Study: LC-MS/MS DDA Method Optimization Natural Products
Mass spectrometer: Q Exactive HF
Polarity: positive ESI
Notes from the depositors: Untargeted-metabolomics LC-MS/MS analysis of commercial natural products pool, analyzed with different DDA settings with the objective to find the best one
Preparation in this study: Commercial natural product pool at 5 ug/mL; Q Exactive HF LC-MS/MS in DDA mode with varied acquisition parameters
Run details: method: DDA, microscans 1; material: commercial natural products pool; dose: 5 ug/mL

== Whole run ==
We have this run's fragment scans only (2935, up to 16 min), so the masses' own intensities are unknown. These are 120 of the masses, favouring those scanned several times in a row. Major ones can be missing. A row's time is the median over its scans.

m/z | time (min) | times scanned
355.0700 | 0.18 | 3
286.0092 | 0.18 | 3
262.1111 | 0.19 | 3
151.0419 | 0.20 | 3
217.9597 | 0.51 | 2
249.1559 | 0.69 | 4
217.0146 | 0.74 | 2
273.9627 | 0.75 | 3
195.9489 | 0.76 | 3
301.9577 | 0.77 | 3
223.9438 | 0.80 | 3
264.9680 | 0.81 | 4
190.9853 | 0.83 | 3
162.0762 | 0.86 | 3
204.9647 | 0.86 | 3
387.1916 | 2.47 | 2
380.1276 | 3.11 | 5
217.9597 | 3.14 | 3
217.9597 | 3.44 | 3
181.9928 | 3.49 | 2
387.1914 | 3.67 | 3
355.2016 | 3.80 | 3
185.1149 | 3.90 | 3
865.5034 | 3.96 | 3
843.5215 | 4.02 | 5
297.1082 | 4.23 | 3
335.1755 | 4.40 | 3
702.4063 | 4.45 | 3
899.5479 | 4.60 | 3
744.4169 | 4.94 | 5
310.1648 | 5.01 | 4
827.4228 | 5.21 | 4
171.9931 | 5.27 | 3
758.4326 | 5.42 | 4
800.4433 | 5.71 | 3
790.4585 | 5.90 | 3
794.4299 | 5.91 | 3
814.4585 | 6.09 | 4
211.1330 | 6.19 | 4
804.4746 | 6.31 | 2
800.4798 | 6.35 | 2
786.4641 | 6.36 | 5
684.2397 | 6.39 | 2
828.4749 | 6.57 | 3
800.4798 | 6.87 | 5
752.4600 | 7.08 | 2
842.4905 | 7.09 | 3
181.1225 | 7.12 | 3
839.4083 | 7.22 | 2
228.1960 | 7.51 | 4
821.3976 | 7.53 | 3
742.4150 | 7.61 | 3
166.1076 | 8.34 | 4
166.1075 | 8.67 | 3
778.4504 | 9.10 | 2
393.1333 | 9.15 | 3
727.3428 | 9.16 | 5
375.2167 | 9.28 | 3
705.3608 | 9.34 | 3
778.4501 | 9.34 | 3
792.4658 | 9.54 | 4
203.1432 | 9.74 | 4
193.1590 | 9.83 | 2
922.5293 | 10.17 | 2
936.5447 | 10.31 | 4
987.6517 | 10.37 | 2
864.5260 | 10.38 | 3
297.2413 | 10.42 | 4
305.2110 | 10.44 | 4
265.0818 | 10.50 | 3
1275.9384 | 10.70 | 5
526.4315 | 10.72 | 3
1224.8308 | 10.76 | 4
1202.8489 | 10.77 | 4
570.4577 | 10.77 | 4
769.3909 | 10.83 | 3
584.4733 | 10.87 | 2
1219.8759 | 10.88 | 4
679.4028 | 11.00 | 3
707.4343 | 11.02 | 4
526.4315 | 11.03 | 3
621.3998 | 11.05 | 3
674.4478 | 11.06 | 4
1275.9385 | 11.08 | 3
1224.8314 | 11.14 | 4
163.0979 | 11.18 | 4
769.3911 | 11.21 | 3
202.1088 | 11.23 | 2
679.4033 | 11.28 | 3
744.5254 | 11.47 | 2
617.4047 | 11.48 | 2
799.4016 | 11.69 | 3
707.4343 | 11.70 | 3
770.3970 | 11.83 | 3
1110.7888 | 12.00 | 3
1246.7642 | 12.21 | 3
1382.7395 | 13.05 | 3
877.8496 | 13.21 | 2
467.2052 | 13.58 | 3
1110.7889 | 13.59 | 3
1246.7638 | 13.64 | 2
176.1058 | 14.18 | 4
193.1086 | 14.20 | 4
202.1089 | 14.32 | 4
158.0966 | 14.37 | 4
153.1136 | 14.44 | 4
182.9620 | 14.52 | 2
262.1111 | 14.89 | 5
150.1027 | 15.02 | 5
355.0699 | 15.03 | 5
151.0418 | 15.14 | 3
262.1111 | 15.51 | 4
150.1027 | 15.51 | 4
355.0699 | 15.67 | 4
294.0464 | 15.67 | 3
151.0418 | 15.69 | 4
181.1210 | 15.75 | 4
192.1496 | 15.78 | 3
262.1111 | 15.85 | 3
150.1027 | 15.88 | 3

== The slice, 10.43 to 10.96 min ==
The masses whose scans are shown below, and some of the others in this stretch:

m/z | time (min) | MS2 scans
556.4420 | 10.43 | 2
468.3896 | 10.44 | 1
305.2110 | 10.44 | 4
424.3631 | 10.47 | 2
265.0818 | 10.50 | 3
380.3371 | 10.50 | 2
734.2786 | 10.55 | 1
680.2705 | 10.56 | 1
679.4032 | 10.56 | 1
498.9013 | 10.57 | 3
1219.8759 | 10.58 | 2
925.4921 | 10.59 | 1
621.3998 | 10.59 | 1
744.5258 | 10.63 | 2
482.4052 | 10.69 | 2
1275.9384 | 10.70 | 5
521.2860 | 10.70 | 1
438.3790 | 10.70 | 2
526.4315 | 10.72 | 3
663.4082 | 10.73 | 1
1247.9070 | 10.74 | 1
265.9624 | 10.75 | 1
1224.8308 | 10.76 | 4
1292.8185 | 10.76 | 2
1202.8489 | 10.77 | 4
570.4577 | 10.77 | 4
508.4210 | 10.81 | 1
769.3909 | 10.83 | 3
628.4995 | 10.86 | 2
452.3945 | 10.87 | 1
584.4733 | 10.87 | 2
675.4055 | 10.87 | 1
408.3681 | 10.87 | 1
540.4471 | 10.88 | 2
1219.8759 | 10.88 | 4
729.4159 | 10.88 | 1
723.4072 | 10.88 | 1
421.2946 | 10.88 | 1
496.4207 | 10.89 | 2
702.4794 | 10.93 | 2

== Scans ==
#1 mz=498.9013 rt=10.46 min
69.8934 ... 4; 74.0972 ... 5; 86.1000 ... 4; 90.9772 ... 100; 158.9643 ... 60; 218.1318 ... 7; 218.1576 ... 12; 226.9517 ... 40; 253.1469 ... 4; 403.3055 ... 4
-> Likely salt cluster ion. Estimated probability 0.96.

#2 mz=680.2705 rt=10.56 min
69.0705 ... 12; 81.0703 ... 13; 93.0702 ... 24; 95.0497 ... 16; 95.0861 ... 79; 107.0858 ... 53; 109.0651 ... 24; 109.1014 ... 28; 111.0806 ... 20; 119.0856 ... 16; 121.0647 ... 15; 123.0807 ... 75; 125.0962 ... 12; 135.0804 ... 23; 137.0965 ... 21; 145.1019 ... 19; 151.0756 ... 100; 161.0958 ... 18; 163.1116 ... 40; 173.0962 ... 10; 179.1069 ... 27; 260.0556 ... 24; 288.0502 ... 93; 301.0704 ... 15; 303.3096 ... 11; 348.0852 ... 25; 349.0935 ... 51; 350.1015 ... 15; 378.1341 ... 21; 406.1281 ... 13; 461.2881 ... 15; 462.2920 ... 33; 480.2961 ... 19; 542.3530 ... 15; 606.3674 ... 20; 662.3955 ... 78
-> Ion formula C36H42NO12+; adduct and structure open. Estimated probability 0.92.

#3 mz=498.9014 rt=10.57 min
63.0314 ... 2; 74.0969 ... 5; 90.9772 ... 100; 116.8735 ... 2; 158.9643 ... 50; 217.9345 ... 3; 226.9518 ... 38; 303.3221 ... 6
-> Likely salt cluster ion. Estimated probability 0.96.

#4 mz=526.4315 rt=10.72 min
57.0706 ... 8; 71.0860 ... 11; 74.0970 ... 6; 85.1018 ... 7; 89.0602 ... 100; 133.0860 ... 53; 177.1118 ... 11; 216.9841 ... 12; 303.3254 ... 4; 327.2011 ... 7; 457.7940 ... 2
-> [M+NH4]+ of C27H56O8; a weak lead is CCCCCCCCCCCCCOCCOCCOCCOCCOCCOCCOCCO or something close to it. Estimated probability 0.69. Class: Organooxygen compounds.

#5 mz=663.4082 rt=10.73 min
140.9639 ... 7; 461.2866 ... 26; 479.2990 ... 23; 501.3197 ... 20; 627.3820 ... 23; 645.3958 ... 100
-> Likely formula C35H60O10 ([M+Na]+, ion C35H60NaO10+).

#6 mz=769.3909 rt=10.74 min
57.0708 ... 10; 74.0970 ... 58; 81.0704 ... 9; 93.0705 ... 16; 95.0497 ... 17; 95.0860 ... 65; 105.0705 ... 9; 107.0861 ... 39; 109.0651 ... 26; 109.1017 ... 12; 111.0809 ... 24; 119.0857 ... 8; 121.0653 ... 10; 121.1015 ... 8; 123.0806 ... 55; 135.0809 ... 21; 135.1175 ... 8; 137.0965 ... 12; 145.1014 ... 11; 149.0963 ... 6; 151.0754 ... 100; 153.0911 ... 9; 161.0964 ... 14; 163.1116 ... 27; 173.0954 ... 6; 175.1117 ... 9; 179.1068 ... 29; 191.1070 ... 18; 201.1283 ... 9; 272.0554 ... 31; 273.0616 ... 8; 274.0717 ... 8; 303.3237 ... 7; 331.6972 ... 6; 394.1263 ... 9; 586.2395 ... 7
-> Likely formula C41H56N2O12 ([M+H]+, ion C41H57N2O12+). Estimated probability 0.86.
Structure candidates for C41H56N2O12 [M+H]+, most likely first: 0.29 CCN(CC)C(=O)COc1cc2c(O)c3c(O)c(C)c4c(c13)C(=O)C(C)(OC=CC(OC)C(C)C(O)C(C)C(O)C(C)C(O)C(C)C=CC=C(C)C(=O)N2)O4; 0.07 CCCNCc1c2c(O)c3c(O)c(C)c4c(c3c1O)C(=O)C(C)(OC=CC(OC)C(C)C(OC(C)=O)C(C)C(O)C(C)C(O)C(C)C=CC=C(C)C(=O)N2)O4; 0.64 none of these

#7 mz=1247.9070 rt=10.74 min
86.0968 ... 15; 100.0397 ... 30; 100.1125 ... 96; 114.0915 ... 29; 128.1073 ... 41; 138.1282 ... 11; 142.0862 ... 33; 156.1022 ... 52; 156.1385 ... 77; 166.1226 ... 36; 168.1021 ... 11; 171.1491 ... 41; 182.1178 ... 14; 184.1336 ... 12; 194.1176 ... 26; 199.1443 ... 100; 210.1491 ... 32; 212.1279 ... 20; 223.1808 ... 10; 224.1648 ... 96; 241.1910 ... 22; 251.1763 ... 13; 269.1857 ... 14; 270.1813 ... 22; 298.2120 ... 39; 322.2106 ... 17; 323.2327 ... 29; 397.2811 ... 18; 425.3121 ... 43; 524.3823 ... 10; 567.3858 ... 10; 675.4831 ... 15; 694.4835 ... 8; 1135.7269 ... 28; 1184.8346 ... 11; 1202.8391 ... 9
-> Likely formula C64H115N11O12 ([M+NH4]+, ion C64H119N12O12+). Estimated probability 0.98.
Structure candidates for C64H115N11O12 [M+NH4]+, most likely first: 0.19 CC=CCC(C)C(O)C1C(=O)NC(CC)C(=O)N(C)CC(=O)N(C)C(CC(C)C)C(=O)NC(C(C)C)C(=O)N(C)C(CC(C)C)C(=O)NC(C(C)C)C(=O)NC(C)C(=O)N(C)C(CC(C)C)C(=O)N(C)C(CC(C)C)C(=O)N(C)C(C(C)C)C(=O)N1C; 0.03 CC=CCC(C)C(O)C1C(=O)NC(CCC)C(=O)N(C)CC(=O)N(C)C(CC(C)C)C(=O)NC(CC(C)C)C(=O)N(C)C(CC(C)C)C(=O)NC(C)C(=O)NC(C)C(=O)N(C)C(CC(C)C)C(=O)N(C)C(CC(C)C)C(=O)N(C)C(C(C)C)C(=O)N1C; 0.78 none of these

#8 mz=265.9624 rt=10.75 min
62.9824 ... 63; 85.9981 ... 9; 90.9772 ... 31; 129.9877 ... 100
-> Likely inorganic or metal-containing ion. Estimated probability 0.80.

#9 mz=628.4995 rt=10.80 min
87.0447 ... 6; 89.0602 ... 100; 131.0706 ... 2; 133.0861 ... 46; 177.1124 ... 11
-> [M+NH4]+ of C32H66O10; a weak lead is CCCCCCCCCCCCCCOCCOCCOCCOCCOCCOCCOCCOCCOCCO or something close to it. Estimated probability 0.66. Class: Organooxygen compounds.

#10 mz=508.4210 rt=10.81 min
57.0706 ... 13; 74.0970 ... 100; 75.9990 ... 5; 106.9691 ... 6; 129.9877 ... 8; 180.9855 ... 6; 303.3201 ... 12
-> Ion formula C27H58NO7+; adduct and structure open. Another ion of the same compound would help confirm this. Estimated probability 0.94.

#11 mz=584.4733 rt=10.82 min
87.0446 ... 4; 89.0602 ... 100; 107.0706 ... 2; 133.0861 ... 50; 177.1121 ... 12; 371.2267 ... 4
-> [M+NH4]+ of C30H62O9; a weak lead is CCCCCCCCCCCCCCOCCOCCOCCOCCOCCOCCOCCOCCO or something close to it. Estimated probability 0.60. Class: Organooxygen compounds.

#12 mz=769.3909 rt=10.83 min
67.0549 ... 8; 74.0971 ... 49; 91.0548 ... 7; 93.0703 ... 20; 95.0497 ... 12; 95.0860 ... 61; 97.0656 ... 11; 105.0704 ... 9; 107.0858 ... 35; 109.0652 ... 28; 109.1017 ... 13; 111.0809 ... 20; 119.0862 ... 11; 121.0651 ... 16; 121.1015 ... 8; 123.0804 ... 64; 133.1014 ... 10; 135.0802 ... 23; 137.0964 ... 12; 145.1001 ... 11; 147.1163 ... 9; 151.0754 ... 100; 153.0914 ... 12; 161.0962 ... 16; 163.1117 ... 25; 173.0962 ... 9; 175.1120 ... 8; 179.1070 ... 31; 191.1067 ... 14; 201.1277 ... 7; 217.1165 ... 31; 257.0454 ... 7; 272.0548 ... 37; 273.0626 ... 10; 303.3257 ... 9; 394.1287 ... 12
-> Likely formula C41H56N2O12 ([M+H]+, ion C41H57N2O12+). Estimated probability 0.86.
Structure candidates for C41H56N2O12 [M+H]+, most likely first: 0.29 CCN(CC)C(=O)COc1cc2c(O)c3c(O)c(C)c4c(c13)C(=O)C(C)(OC=CC(OC)C(C)C(O)C(C)C(O)C(C)C(O)C(C)C=CC=C(C)C(=O)N2)O4; 0.07 CCCNCc1c2c(O)c3c(O)c(C)c4c(c3c1O)C(=O)C(C)(OC=CC(OC)C(C)C(OC(C)=O)C(C)C(O)C(C)C(O)C(C)C=CC=C(C)C(=O)N2)O4; 0.64 none of these

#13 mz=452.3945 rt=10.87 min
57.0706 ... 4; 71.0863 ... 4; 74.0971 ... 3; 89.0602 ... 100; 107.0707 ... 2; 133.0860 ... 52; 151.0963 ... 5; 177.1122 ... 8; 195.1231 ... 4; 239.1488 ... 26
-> [M+NH4]+ of C24H50O6; probably CCCCCCCCCCCCCCOCCOCCOCCOCCOCCO or a near isomer. Estimated probability 0.75.

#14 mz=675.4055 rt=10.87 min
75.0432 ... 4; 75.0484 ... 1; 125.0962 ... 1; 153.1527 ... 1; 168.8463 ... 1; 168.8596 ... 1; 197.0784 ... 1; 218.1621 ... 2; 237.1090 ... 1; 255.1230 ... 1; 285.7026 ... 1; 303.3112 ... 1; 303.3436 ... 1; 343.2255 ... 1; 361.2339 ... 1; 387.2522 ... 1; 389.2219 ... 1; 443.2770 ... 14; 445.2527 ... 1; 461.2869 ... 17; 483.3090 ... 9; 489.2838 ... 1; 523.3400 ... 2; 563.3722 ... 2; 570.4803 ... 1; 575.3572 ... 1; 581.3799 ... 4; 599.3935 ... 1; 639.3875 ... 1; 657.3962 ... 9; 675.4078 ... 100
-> Likely formula C36H60O10 ([M+Na]+, ion C36H60NaO10+). Estimated probability 0.89.
Structure candidates for C36H60O10 [M+Na]+, most likely first: 0.15 CCC1(C2OC(C3OC(C)(O)C(C)CC3C)CC2C)C=CC(C2(C)CCC3(CC(O)C(C)C(C(C)C(OC)C(C)C(=O)O)O3)O2)O1 (in silico); 0.08 CCC12CCC(O1)C1(C)CCC3(CC(O)C(C)C(O3)C(C)C(OC)C(C)C(=O)OCC3(O)OC(C(C)CC3C)C3CC(C)C2O3)O1; 0.77 none of these

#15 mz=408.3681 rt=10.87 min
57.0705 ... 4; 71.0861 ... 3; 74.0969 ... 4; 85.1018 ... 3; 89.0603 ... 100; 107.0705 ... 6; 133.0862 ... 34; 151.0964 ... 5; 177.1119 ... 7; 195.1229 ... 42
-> [M+NH4]+ of C22H46O5; a weak lead is 2-[2-[2-(2-tetradecoxyethoxy)ethoxy]ethoxy]ethanol, CCCCCCCCCCCCCCOCCOCCOCCOCCO or something close to it. Estimated probability 0.65.

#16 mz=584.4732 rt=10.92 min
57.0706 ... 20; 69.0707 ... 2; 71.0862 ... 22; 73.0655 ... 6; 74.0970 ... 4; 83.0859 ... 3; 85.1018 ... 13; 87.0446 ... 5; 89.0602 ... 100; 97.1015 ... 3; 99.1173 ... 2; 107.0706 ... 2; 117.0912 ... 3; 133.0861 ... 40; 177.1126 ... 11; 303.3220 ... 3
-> [M+NH4]+ of C30H62O9; a weak lead is CCCCCCCCCCCCCCOCCOCCOCCOCCOCCOCCOCCOCCO or something close to it. Estimated probability 0.61.

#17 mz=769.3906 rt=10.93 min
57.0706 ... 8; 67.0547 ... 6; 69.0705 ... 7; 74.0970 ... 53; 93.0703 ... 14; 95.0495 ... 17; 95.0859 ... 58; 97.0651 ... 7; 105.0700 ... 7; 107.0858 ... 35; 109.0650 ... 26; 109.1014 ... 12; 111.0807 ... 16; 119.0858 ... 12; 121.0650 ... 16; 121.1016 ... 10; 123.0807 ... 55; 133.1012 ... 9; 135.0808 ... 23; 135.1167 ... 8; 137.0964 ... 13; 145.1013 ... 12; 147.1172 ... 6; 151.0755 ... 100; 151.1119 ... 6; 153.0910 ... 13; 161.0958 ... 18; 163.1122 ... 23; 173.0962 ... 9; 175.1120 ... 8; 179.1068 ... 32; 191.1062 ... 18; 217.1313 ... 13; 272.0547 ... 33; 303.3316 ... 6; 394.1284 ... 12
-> Likely formula C41H56N2O12 ([M+H]+, ion C41H57N2O12+). Estimated probability 0.86.
Structure candidates for C41H56N2O12 [M+H]+, most likely first: 0.29 CCN(CC)C(=O)COc1cc2c(O)c3c(O)c(C)c4c(c13)C(=O)C(C)(OC=CC(OC)C(C)C(O)C(C)C(O)C(C)C(O)C(C)C=CC=C(C)C(=O)N2)O4; 0.07 CCCNCc1c2c(O)c3c(O)c(C)c4c(c3c1O)C(=O)C(C)(OC=CC(OC)C(C)C(OC(C)=O)C(C)C(O)C(C)C(O)C(C)C=CC=C(C)C(=O)N2)O4; 0.64 none of these

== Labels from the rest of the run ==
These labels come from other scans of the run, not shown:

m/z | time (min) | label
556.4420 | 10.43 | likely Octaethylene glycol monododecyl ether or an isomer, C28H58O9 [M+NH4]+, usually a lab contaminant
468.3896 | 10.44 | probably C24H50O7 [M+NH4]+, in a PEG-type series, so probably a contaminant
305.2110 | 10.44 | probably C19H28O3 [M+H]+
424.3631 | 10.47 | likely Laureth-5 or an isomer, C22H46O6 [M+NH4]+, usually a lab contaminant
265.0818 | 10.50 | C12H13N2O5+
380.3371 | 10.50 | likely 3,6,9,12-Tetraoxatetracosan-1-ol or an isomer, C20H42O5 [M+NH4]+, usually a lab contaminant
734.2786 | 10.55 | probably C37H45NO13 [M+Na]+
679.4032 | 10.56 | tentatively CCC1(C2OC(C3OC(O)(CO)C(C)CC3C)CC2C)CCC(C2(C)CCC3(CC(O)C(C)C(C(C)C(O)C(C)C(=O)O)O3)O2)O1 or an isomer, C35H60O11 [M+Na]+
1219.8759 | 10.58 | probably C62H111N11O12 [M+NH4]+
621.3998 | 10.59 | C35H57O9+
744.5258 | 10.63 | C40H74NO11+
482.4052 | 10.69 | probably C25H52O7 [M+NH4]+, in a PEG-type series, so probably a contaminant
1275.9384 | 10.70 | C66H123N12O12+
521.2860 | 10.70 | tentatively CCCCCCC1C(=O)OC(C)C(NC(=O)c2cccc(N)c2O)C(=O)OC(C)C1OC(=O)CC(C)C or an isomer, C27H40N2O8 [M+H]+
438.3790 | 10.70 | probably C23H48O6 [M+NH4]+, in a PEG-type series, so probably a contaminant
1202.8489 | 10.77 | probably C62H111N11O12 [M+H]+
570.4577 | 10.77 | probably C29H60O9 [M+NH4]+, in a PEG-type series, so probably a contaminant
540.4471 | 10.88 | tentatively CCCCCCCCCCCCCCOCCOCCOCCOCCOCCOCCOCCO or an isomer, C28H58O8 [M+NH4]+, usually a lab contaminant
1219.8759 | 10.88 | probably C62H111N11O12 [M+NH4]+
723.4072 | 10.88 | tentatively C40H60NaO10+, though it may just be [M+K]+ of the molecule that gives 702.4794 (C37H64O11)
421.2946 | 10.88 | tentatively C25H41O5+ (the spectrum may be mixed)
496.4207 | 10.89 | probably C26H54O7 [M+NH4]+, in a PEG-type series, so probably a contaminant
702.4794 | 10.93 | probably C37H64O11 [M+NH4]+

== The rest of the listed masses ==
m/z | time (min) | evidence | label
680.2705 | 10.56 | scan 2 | C36H42NO12+
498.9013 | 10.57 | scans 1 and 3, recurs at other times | probably a salt cluster ion (perhaps background, or a peak's tail)
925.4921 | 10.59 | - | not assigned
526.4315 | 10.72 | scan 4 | tentatively CCCCCCCCCCCCCOCCOCCOCCOCCOCCOCCOCCO or an isomer, C27H56O8 [M+NH4]+, usually a lab contaminant
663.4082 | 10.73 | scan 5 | probably C35H60O10 [M+Na]+
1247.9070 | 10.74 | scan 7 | probably C64H115N11O12 [M+NH4]+
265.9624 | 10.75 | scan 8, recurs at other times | probably an inorganic or metal-containing ion (perhaps background, or a peak's tail)
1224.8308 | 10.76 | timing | probably [M+Na]+ of the molecule that gives 1202.8489 (C62H111N11O12)
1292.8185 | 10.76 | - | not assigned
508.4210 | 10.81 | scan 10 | probably C27H58NO7+
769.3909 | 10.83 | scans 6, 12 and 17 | probably C41H56N2O12 [M+H]+
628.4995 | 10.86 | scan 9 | tentatively CCCCCCCCCCCCCCOCCOCCOCCOCCOCCOCCOCCOCCOCCO or an isomer, C32H66O10 [M+NH4]+, usually a lab contaminant
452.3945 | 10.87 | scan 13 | likely CCCCCCCCCCCCCCOCCOCCOCCOCCOCCO or an isomer, C24H50O6 [M+NH4]+, usually a lab contaminant
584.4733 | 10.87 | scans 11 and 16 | tentatively CCCCCCCCCCCCCCOCCOCCOCCOCCOCCOCCOCCOCCO or an isomer, C30H62O9 [M+NH4]+, usually a lab contaminant
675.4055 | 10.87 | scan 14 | probably C36H60O10 [M+Na]+
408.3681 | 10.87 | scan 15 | tentatively 2-[2-[2-(2-tetradecoxyethoxy)ethoxy]ethoxy]ethanol or an isomer, C22H46O5 [M+NH4]+, usually a lab contaminant
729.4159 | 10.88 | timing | probably [M+2Na-H]+ of the molecule that gives 702.4794 (C37H64O11)

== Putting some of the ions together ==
- At 10.77 min, 2 masses probably come from one molecule, C62H111N11O12: 1202.8489 [M+H]+ and 1224.8308 [M+Na]+.
- At 10.93 min, 2 masses probably come from one molecule, C37H64O11: 702.4794 [M+NH4]+ and 729.4159 [M+2Na-H]+.